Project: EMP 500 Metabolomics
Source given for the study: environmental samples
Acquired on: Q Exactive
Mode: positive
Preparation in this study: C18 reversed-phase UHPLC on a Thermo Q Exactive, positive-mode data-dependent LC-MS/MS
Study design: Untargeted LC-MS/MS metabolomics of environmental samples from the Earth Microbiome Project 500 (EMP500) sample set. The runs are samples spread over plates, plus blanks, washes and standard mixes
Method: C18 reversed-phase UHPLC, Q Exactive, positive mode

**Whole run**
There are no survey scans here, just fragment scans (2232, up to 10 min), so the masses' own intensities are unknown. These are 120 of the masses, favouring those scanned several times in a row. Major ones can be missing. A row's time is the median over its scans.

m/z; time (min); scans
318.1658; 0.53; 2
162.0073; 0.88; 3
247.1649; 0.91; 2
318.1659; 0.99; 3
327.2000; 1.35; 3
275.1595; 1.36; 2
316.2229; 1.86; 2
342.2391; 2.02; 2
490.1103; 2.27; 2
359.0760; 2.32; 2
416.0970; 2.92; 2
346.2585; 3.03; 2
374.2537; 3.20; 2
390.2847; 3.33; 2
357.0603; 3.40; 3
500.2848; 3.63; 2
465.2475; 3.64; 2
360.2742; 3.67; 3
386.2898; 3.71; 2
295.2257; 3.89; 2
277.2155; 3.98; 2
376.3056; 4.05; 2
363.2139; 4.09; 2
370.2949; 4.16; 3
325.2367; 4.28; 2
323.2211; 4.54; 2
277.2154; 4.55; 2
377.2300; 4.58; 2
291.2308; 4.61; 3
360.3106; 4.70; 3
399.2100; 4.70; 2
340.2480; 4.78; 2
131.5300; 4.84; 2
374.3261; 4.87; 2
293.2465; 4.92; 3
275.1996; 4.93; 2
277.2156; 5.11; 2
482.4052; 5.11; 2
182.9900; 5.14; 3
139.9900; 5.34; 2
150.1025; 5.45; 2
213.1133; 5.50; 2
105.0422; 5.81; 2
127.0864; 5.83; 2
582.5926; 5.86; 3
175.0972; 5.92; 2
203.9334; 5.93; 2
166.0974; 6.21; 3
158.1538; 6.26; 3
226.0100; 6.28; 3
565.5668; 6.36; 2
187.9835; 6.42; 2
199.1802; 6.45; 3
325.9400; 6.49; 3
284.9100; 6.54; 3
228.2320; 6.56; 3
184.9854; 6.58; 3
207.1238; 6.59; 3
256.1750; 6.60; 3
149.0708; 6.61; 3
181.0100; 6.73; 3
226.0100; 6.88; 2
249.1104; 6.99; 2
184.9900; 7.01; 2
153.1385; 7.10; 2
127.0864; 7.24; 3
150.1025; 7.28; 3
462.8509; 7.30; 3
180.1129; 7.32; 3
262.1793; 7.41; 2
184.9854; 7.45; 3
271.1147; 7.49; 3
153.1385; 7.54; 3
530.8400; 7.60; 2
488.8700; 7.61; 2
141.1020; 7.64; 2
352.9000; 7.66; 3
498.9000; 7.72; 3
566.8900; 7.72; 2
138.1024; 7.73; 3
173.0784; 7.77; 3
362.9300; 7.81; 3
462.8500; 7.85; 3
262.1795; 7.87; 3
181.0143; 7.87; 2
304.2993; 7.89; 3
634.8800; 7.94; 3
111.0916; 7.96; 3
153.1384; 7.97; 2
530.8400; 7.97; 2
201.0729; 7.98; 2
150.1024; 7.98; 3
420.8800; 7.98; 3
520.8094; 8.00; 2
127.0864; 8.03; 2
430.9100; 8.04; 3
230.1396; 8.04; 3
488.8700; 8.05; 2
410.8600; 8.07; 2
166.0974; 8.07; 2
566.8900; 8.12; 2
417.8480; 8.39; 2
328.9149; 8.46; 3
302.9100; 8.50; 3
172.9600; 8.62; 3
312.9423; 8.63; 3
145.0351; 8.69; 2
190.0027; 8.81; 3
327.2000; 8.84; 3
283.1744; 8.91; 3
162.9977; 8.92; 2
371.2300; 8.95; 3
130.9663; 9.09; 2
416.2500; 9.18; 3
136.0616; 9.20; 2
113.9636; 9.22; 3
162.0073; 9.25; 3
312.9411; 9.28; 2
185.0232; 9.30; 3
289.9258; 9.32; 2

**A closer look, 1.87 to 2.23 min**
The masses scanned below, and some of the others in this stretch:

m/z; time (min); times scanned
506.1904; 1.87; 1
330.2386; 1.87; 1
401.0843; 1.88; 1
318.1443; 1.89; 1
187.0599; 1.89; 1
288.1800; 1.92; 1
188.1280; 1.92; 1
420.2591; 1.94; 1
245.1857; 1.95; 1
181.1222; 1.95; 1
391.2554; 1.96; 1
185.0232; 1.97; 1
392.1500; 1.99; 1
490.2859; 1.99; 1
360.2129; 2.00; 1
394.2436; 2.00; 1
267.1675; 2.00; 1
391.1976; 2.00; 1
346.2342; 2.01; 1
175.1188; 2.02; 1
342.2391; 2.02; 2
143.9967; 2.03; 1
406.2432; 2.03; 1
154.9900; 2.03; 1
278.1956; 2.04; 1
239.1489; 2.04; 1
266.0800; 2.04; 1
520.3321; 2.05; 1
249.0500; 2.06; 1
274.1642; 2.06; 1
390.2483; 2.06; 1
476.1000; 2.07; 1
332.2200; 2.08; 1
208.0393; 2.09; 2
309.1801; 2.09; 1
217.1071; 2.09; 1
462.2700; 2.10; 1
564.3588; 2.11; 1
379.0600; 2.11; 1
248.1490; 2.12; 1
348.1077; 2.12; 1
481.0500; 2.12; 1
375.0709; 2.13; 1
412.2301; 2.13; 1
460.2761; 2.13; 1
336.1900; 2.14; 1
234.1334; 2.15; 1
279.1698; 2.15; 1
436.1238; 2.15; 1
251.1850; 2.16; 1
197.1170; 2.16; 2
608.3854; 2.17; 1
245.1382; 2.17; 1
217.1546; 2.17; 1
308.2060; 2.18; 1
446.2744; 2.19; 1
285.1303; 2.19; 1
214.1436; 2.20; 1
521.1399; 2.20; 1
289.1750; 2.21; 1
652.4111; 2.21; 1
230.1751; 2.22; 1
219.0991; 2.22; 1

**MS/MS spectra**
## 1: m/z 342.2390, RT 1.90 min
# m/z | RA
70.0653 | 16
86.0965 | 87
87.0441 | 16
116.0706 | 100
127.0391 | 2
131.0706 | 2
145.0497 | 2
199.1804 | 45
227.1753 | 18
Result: Tentatively Ile-Ile-Pro, CCC(C)C(N)C(=O)NC(C(=O)N1CCCC1C(=O)O)C(C)CC or a related isomer (C17H31N3O4, [M+H]+).
Peak assignments: 227.1753: C12H23N2O2+; 199.1804: C11H23N2O+; 116.0706: C5H10NO2+; 87.0441: C4H7O2+; 86.0965: C5H12N+; 70.0653: C4H8N+
Ranked candidates for C17H31N3O4 [M+H]+: Ile-Ile-Pro, CCC(C)C(N)C(=O)NC(C(=O)N1CCCC1C(=O)O)C(C)CC: 0.25; Ile-Leu-Pro, CCC(C)C(N)C(=O)NC(CC(C)C)C(=O)N1CCCC1C(=O)O: 0.08; Leu-Ile-Pro, CCC(C)C(NC(=O)C(N)CC(C)C)C(=O)N1CCCC1C(=O)O: 0.05; Leu-Leu-Pro, CC(C)CC(N)C(=O)NC(CC(C)C)C(=O)N1CCCC1C(=O)O: 0.05; none of these: 0.57

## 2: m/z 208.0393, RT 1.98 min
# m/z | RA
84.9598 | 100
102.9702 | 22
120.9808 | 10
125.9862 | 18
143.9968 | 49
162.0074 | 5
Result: Probably not a sample metabolite as such: calcium adduct ion, CaC7H10N3O2+.

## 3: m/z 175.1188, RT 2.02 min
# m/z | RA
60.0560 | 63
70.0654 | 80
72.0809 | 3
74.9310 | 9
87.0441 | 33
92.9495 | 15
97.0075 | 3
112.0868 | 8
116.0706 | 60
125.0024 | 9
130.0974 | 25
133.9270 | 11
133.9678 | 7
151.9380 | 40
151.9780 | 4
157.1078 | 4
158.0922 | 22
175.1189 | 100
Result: Tentative: Arginine (C6H14N4O2, [M+H]+), N=C(N)NCCCC(N)C(=O)O, or a close isomer.
Peak assignments: 175.1189: C6H15N4O2+ precursor; 158.0922: C6H12N3O2+ (NH3 lost); 157.1078: C6H13N4O+ (H2O lost); 130.0974: C5H12N3O+ (CH3NO lost); 116.0706: C5H10NO2+ (CH5N3 lost); 112.0868: C5H10N3+ (CH5NO2 lost); 72.0809: C4H10N+; 70.0654: C4H8N+

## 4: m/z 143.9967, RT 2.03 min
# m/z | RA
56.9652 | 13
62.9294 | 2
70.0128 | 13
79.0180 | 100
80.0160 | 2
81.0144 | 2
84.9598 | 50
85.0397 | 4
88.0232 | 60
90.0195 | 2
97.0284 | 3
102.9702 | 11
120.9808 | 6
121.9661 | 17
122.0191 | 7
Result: Reads as inorganic or metal-containing ion. A better scan would help confirm this.

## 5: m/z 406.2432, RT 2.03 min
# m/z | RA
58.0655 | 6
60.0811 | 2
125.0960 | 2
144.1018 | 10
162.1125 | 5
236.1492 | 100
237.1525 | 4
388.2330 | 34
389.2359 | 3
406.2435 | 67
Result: Ion C19H36NO8+, likely [M+H]+ of C19H35NO8; structure open.
Peak assignments: 406.2435: C19H36NO8+ precursor; 388.2330: C19H34NO7+ (H2O lost); 236.1492: C10H22NO5+; 162.1125: C7H16NO3+; 144.1018: C7H14NO2+; 58.0655: C3H8N+

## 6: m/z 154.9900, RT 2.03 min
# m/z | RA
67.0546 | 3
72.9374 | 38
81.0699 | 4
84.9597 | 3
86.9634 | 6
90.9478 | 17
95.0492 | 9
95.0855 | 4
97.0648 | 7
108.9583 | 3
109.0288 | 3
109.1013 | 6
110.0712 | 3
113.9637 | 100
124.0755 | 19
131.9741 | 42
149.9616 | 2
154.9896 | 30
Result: Reads as inorganic or metal-containing ion.

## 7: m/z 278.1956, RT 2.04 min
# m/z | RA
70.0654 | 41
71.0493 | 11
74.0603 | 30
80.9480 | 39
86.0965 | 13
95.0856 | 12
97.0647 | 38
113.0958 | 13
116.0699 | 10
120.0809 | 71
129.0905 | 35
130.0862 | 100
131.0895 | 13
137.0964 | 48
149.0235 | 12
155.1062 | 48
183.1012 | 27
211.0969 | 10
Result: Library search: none. Ranked ion formulas (unconfirmed): C13H28NO5+ 0.44. Fragments with one fitting formula: 120.0809 C8H10N+, 116.0699 C5H10NO2+, 95.0856 C7H11+, 86.0965 C5H12N+, 74.0603 C3H8NO+, 70.0654 C4H8N+.

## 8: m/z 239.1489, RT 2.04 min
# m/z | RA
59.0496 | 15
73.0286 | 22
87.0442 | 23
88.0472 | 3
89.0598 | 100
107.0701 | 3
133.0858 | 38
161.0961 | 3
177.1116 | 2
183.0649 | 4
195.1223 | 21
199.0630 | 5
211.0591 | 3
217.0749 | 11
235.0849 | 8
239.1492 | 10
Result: [M+H]+ of C10H22O6, probably pentaethylene glycol, OCCOCCOCCOCCOCCO. Class: Organooxygen compounds.
Peak assignments: 239.1492: C10H23O6+ precursor; 195.1223: C8H19O5+ (C2H4O lost); 133.0858: C6H13O3+ (piece *CCOCCOCCO); 89.0598: C4H9O2+ (piece *CCOCCO); 87.0442: C4H7O2+; 73.0286: C3H5O2+; 59.0496: C3H7O+
Ranked candidates for C10H22O6 [M+H]+: pentaethylene glycol, OCCOCCOCCOCCOCCO: 0.85; none of these: 0.15

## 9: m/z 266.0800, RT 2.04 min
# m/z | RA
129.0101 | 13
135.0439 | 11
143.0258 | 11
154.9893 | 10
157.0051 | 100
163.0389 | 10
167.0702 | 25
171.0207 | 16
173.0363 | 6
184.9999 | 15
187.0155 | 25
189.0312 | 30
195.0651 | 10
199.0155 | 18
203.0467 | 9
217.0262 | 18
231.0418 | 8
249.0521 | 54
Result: Reads as metal adduct ion.

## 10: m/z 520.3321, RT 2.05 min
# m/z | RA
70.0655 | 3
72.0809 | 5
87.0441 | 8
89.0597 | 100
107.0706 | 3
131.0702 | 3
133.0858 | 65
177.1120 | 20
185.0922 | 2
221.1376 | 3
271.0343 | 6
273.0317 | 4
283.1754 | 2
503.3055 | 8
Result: undecaethylene glycol, C22H46O12, [M+NH4]+, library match (level 2). SMILES OCCOCCOCCOCCOCCOCCOCCOCCOCCOCCOCCO.
Peak assignments: 503.3055: C22H47O12+ (NH3 lost); 221.1376: C10H21O5+ (piece *CCOCCOCCOCCOCCO); 177.1120: C8H17O4+ (piece *CCOCCOCCOCCO); 133.0858: C6H13O3+ (piece *CCOCCOCCO); 131.0702: C6H11O3+; 89.0597: C4H9O2+ (piece *CCOCCO); 87.0441: C4H7O2+

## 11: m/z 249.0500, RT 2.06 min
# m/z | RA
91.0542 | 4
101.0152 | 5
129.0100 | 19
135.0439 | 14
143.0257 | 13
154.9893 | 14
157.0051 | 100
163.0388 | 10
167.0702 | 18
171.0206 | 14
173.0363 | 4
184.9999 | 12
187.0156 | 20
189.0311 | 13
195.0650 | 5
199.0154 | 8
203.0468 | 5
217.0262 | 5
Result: Probably not a sample metabolite as such: calcium adduct ion, CaC5H13N4O5+.

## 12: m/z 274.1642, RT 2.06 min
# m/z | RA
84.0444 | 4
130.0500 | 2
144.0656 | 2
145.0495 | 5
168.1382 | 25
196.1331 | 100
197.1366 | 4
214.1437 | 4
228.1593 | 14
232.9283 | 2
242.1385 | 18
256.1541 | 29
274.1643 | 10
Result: Ion C13H24NO5+, likely [M+H]+ of C13H23NO5; structure open. Class: Carboxylic acids and derivatives.
Peak assignments: 274.1643: C13H24NO5+ precursor; 256.1541: C13H22NO4+ (H2O lost); 242.1385: C12H20NO4+ (CH4O lost); 228.1593: C12H22NO3+ (CH2O2 lost); 214.1437: C11H20NO3+ (C2H4O2 lost); 196.1331: C11H18NO2+ (C2H6O3 lost); 168.1382: C10H18NO+; 145.0495: C6H9O4+

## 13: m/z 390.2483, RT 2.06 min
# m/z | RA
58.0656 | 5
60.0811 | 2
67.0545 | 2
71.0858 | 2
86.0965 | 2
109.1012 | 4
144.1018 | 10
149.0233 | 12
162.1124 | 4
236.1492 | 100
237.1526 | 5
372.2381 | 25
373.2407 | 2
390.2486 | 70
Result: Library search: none. Ranked ion formulas (unconfirmed): C19H36NO7+ 0.84. The first would be C19H35NO7 as [M+H]+. Under C19H36NO7+: peaks explained: 372.2381 C19H34NO6+, 236.1492 C10H22NO5+, 162.1124 C7H16NO3+, 149.0233 C8H5O3+, 144.1018 C7H14NO2+, 58.0656 C3H8N+. Neutral losses: H2O to 372.2381.

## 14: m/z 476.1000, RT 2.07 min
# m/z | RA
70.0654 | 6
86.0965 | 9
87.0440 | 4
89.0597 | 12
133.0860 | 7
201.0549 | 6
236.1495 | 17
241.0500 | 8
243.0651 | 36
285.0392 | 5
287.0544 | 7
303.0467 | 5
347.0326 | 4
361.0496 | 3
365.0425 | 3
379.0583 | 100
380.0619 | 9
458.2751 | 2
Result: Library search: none. No formula scored well. Fragments with one fitting formula: 89.0597 C4H9O2+, 86.0965 C5H12N+, 70.0654 C4H8N+.

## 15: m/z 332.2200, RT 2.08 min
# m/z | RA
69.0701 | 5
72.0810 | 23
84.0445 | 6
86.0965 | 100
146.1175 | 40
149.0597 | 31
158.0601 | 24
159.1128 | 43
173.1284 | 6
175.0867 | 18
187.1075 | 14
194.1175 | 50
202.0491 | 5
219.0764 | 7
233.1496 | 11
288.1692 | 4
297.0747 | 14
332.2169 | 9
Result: Ion formula probably C20H30NO3+. The call may need more than this one scan.
Peak assignments: 194.1175: C11H16NO2+; 158.0601: C10H8NO+; 149.0597: C9H9O2+; 146.1175: C7H16NO2+; 86.0965: C5H12N+; 84.0445: C4H6NO+; 72.0810: C4H10N+; 69.0701: C5H9+

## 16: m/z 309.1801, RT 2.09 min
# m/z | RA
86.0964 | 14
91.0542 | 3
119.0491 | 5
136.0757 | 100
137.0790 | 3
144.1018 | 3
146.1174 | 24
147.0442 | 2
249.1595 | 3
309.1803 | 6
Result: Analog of H-Tyr-Leu-OH (CC(C)CC(NC(=O)C(N)Cc1ccc(O)cc1)C(=O)O); mass difference +14.0157, +CH2. Likely C16H24N2O4, observed as [M+H]+. Likely change: one more CH2 (methylated form or homolog).
Peak assignments: 309.1803: C16H25N2O4+ precursor; 249.1595: C14H21N2O2+ (C2H4O2 lost); 147.0442: C9H7O2+; 146.1174: C7H16NO2+; 144.1018: C7H14NO2+; 136.0757: C8H10NO+; 119.0491: C8H7O+; 91.0542: C7H7+; 86.0964: C5H12N+

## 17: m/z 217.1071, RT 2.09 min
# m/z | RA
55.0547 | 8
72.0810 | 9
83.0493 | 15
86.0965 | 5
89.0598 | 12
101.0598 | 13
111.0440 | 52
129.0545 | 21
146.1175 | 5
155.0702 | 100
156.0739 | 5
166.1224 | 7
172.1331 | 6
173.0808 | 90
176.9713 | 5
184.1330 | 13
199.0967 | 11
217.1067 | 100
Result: The ion is C10H17O5+.
Peak assignments: 217.1067: C10H17O5+ precursor; 199.0967: C10H15O4+ (H2O lost); 173.0808: C8H13O4+ (C2H4O lost); 155.0702: C8H11O3+ (C2H6O2 lost); 129.0545: C6H9O3+ (C4H8O2 lost); 111.0440: C6H7O2+; 101.0598: C5H9O2+; 89.0598: C4H9O2+; 83.0493: C5H7O+; 55.0547: C4H7+

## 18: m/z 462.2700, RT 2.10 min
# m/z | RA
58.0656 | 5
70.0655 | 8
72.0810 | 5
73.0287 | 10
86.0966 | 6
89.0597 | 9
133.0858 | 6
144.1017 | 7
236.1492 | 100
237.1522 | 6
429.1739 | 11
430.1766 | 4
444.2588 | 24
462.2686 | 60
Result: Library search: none. Ranked ion formulas (unconfirmed): C22H40NO9+ 0.75. The first would be C22H39NO9 as [M+H]+. Under C22H40NO9+: assigned product ions: 444.2588 C22H38NO8+, 236.1492 C10H22NO5+, 144.1017 C7H14NO2+, 133.0858 C6H13O3+, 89.0597 C4H9O2+, 86.0966 C5H12N+, 73.0287 C3H5O2+, 72.0810 C4H10N+, 70.0655 C4H8N+, 58.0656 C3H8N+. Neutral losses: H2O to 444.2588.

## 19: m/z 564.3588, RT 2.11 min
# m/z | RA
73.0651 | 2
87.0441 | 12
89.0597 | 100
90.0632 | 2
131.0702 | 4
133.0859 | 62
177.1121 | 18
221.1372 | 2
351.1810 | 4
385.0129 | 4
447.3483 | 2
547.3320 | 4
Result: [M+NH4]+, C24H50O13, OCCOCCOCCOCCOCCOCCOCCOCCOCCOCCOCCOCCO, dodecaethylene glycol [level 2].
Peak assignments: 547.3320: C24H51O13+ (NH3 lost); 221.1372: C10H21O5+ (piece *CCOCCOCCOCCOCCO); 177.1121: C8H17O4+ (piece *CCOCCOCCOCCO); 133.0859: C6H13O3+ (piece *CCOCCOCCO); 131.0702: C6H11O3+; 89.0597: C4H9O2+ (piece *CCOCCO); 87.0441: C4H7O2+; 73.0651: C4H9O+

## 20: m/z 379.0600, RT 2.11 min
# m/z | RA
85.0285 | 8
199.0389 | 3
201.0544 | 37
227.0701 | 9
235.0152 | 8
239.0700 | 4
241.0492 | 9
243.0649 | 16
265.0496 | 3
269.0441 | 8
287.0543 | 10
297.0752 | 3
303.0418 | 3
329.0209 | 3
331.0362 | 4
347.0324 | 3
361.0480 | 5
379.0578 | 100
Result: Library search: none. Ranked ion formulas (unconfirmed): C16H15N2O7S+ 0.26. Fragments with one fitting formula: 85.0285 C4H5O2+.

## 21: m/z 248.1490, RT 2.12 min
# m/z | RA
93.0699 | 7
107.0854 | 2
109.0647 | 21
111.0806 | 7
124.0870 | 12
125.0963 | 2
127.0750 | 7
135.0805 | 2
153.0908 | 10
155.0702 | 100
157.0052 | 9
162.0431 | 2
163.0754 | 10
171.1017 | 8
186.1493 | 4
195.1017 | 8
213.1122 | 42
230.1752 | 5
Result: Ion C11H22NO5+, likely [M+NH4]+ of C11H18O5; structure open.
Peak assignments: 213.1122: C11H17O4+ (H2O + NH3 lost); 195.1017: C11H15O3+ (2 H2O + NH3 lost); 186.1493: C10H20NO2+ (CH2O3 lost); 171.1017: C9H15O3+ (C2H7NO2 lost); 163.0754: C10H11O2+; 155.0702: C8H11O3+; 153.0908: C9H13O2+; 127.0750: C7H11O2+; 111.0806: C7H11O+; 109.0647: C7H9O+; 93.0699: C7H9+

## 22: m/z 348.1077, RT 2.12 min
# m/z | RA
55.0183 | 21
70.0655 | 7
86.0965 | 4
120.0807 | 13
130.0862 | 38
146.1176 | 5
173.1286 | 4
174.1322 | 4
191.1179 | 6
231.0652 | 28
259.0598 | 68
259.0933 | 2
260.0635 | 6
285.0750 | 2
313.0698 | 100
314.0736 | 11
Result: Ion formula probably C17H18NO7+.
Peak assignments: 313.0698: C17H13O6+ (H2O + NH3 lost); 259.0598: C14H11O5+ (C3H7NO2 lost); 231.0652: C13H11O4+; 130.0862: C6H12NO2+; 120.0807: C8H10N+; 86.0965: C5H12N+; 70.0655: C4H8N+; 55.0183: C3H3O+

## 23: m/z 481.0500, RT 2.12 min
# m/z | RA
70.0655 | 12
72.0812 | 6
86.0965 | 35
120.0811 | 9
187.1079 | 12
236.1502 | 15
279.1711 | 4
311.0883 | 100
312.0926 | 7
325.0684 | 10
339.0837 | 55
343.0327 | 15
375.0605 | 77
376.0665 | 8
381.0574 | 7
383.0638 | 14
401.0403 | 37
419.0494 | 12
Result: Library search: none. No formula scored well. Fragments with one fitting formula: 120.0811 C8H10N+, 86.0965 C5H12N+, 72.0812 C4H10N+, 70.0655 C4H8N+.

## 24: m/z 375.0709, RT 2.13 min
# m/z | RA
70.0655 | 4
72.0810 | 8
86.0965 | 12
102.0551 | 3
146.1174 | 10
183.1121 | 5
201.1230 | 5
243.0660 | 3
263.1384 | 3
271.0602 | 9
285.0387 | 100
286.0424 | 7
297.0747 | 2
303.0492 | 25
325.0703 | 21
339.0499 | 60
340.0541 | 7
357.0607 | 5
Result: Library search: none. Ranked ion formulas (unconfirmed): C10H21N2O9P2+ 0.11. Neutral losses: 2 H2O to 339.0499. Fragments with one fitting formula: 86.0965 C5H12N+, 72.0810 C4H10N+.

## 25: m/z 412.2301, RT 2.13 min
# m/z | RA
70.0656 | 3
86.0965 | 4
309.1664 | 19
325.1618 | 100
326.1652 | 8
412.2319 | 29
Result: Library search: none. Ranked ion formulas (unconfirmed): C25H34NO2S+ 0.32.

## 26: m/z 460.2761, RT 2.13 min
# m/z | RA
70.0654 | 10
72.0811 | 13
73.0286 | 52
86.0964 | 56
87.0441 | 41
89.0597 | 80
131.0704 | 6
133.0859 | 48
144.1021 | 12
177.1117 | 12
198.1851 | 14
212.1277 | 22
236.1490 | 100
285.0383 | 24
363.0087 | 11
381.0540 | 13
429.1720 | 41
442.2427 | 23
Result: The ion is C19H42NO11+. A better scan would help confirm this.
Peak assignments: 236.1490: C10H22NO5+; 212.1277: C11H18NO3+; 198.1851: C12H24NO+; 177.1117: C8H17O4+; 133.0859: C6H13O3+; 131.0704: C6H11O3+; 89.0597: C4H9O2+; 87.0441: C4H7O2+; 73.0286: C3H5O2+

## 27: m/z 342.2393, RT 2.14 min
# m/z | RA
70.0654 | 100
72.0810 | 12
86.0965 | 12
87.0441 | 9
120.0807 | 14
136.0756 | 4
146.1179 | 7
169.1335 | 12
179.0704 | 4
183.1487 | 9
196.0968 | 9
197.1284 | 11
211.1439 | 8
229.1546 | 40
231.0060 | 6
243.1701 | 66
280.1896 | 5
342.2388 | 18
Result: Ion C17H32N3O4+, likely [M+H]+ of C17H31N3O4; structure open.
Peak assignments: 342.2388: C17H32N3O4+ precursor; 280.1896: C16H26NO3+ (CH6N2O lost); 243.1701: C12H23N2O3+ (C5H9NO lost); 229.1546: C11H21N2O3+; 211.1439: C11H19N2O2+; 197.1284: C10H17N2O2+; 196.0968: C10H14NO3+; 183.1487: C10H19N2O+; 179.0704: C10H11O3+; 169.1335: C9H17N2O+; 146.1179: C7H16NO2+; 136.0756: C8H10NO+; 120.0807: C8H10N+; 87.0441: C4H7O2+; 86.0965: C5H12N+; 72.0810: C4H10N+; 70.0654: C4H8N+

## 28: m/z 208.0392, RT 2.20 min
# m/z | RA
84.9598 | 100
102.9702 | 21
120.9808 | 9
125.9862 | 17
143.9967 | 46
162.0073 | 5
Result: Probably not a sample metabolite as such: calcium adduct ion, CaC7H10N3O2+.

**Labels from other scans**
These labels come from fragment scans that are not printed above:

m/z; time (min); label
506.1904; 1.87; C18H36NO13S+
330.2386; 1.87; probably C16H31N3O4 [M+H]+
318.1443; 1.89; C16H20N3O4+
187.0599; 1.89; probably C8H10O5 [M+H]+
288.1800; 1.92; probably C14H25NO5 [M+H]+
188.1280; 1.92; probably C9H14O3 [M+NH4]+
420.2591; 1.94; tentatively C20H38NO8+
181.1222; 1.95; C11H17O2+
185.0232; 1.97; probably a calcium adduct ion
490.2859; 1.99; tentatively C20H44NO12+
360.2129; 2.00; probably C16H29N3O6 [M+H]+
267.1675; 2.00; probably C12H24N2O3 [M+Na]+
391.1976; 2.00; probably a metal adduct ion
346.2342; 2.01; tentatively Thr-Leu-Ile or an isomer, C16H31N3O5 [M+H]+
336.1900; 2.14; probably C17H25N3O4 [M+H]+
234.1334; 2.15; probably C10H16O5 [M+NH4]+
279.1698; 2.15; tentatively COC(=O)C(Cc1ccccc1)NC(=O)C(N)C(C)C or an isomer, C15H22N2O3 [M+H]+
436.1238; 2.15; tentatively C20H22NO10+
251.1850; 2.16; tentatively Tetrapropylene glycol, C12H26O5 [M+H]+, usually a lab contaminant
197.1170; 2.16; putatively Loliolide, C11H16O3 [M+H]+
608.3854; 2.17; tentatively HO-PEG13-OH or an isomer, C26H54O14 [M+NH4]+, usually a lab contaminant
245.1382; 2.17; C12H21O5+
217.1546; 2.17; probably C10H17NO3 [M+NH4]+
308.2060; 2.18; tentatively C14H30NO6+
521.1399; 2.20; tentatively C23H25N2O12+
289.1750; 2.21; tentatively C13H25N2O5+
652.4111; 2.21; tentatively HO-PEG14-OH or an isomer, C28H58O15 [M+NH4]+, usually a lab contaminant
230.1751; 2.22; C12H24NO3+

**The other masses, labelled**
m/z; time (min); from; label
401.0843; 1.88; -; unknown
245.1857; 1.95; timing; probably [M+H]+ of the molecule that gives 267.1675 (C12H24N2O3)
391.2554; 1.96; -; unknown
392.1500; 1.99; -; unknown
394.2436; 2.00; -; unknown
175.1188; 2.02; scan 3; tentatively Arginine or an isomer, C6H14N4O2 [M+H]+
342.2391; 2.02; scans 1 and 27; tentatively Ile-Ile-Pro or an isomer, C17H31N3O4 [M+H]+
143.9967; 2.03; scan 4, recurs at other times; probably an inorganic or metal-containing ion (perhaps background, or a peak's tail)
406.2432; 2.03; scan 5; probably C19H35NO8 [M+H]+
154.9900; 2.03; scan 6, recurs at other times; probably an inorganic or metal-containing ion (perhaps background, or a peak's tail)
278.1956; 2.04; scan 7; unknown
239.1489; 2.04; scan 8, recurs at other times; likely pentaethylene glycol, C10H22O6 [M+H]+, usually a lab contaminant (perhaps background, or a peak's tail)
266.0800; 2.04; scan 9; probably a metal adduct ion
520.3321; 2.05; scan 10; putatively undecaethylene glycol, C22H46O12 [M+NH4]+, usually a lab contaminant
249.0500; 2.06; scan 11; probably a calcium adduct ion
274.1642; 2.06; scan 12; probably C13H23NO5 [M+H]+
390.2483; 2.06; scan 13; unknown
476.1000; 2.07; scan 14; unknown
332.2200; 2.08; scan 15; tentatively C20H30NO3+
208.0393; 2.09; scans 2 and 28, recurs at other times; probably a calcium adduct ion (perhaps background, or a peak's tail)
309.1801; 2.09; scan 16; probably C16H24N2O4 [M+H]+
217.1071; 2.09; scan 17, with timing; probably [M+H]+ of the molecule that gives 234.1334 (C10H16O5)
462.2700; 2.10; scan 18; unknown
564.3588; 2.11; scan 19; putatively dodecaethylene glycol, C24H50O13 [M+NH4]+, usually a lab contaminant
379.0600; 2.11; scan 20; unknown
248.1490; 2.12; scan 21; probably C11H18O5 [M+NH4]+
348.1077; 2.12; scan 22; tentatively C17H18NO7+
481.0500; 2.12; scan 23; unknown
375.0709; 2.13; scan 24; unknown
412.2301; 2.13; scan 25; unknown
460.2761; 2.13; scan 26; probably C19H42NO11+
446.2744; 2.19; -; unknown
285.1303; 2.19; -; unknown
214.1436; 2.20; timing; probably [M+NH4]+ of the molecule that gives 197.1170 (putatively Loliolide)
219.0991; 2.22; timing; probably [M+Na]+ of the molecule that gives 197.1170 (putatively Loliolide)

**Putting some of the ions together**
- At 2.00 min, 2 masses probably come from one molecule, C12H24N2O3: 267.1675 [M+Na]+ and 245.1857 [M+H]+.
- At 2.15 min, 2 masses probably come from one molecule, C10H16O5: 234.1334 [M+NH4]+ and 217.1071 [M+H]+.
- At 2.16 min, 3 masses probably come from one molecule, putatively Loliolide (C11H16O3): 197.1170 [M+H]+, 219.0991 [M+Na]+ and 214.1436 [M+NH4]+.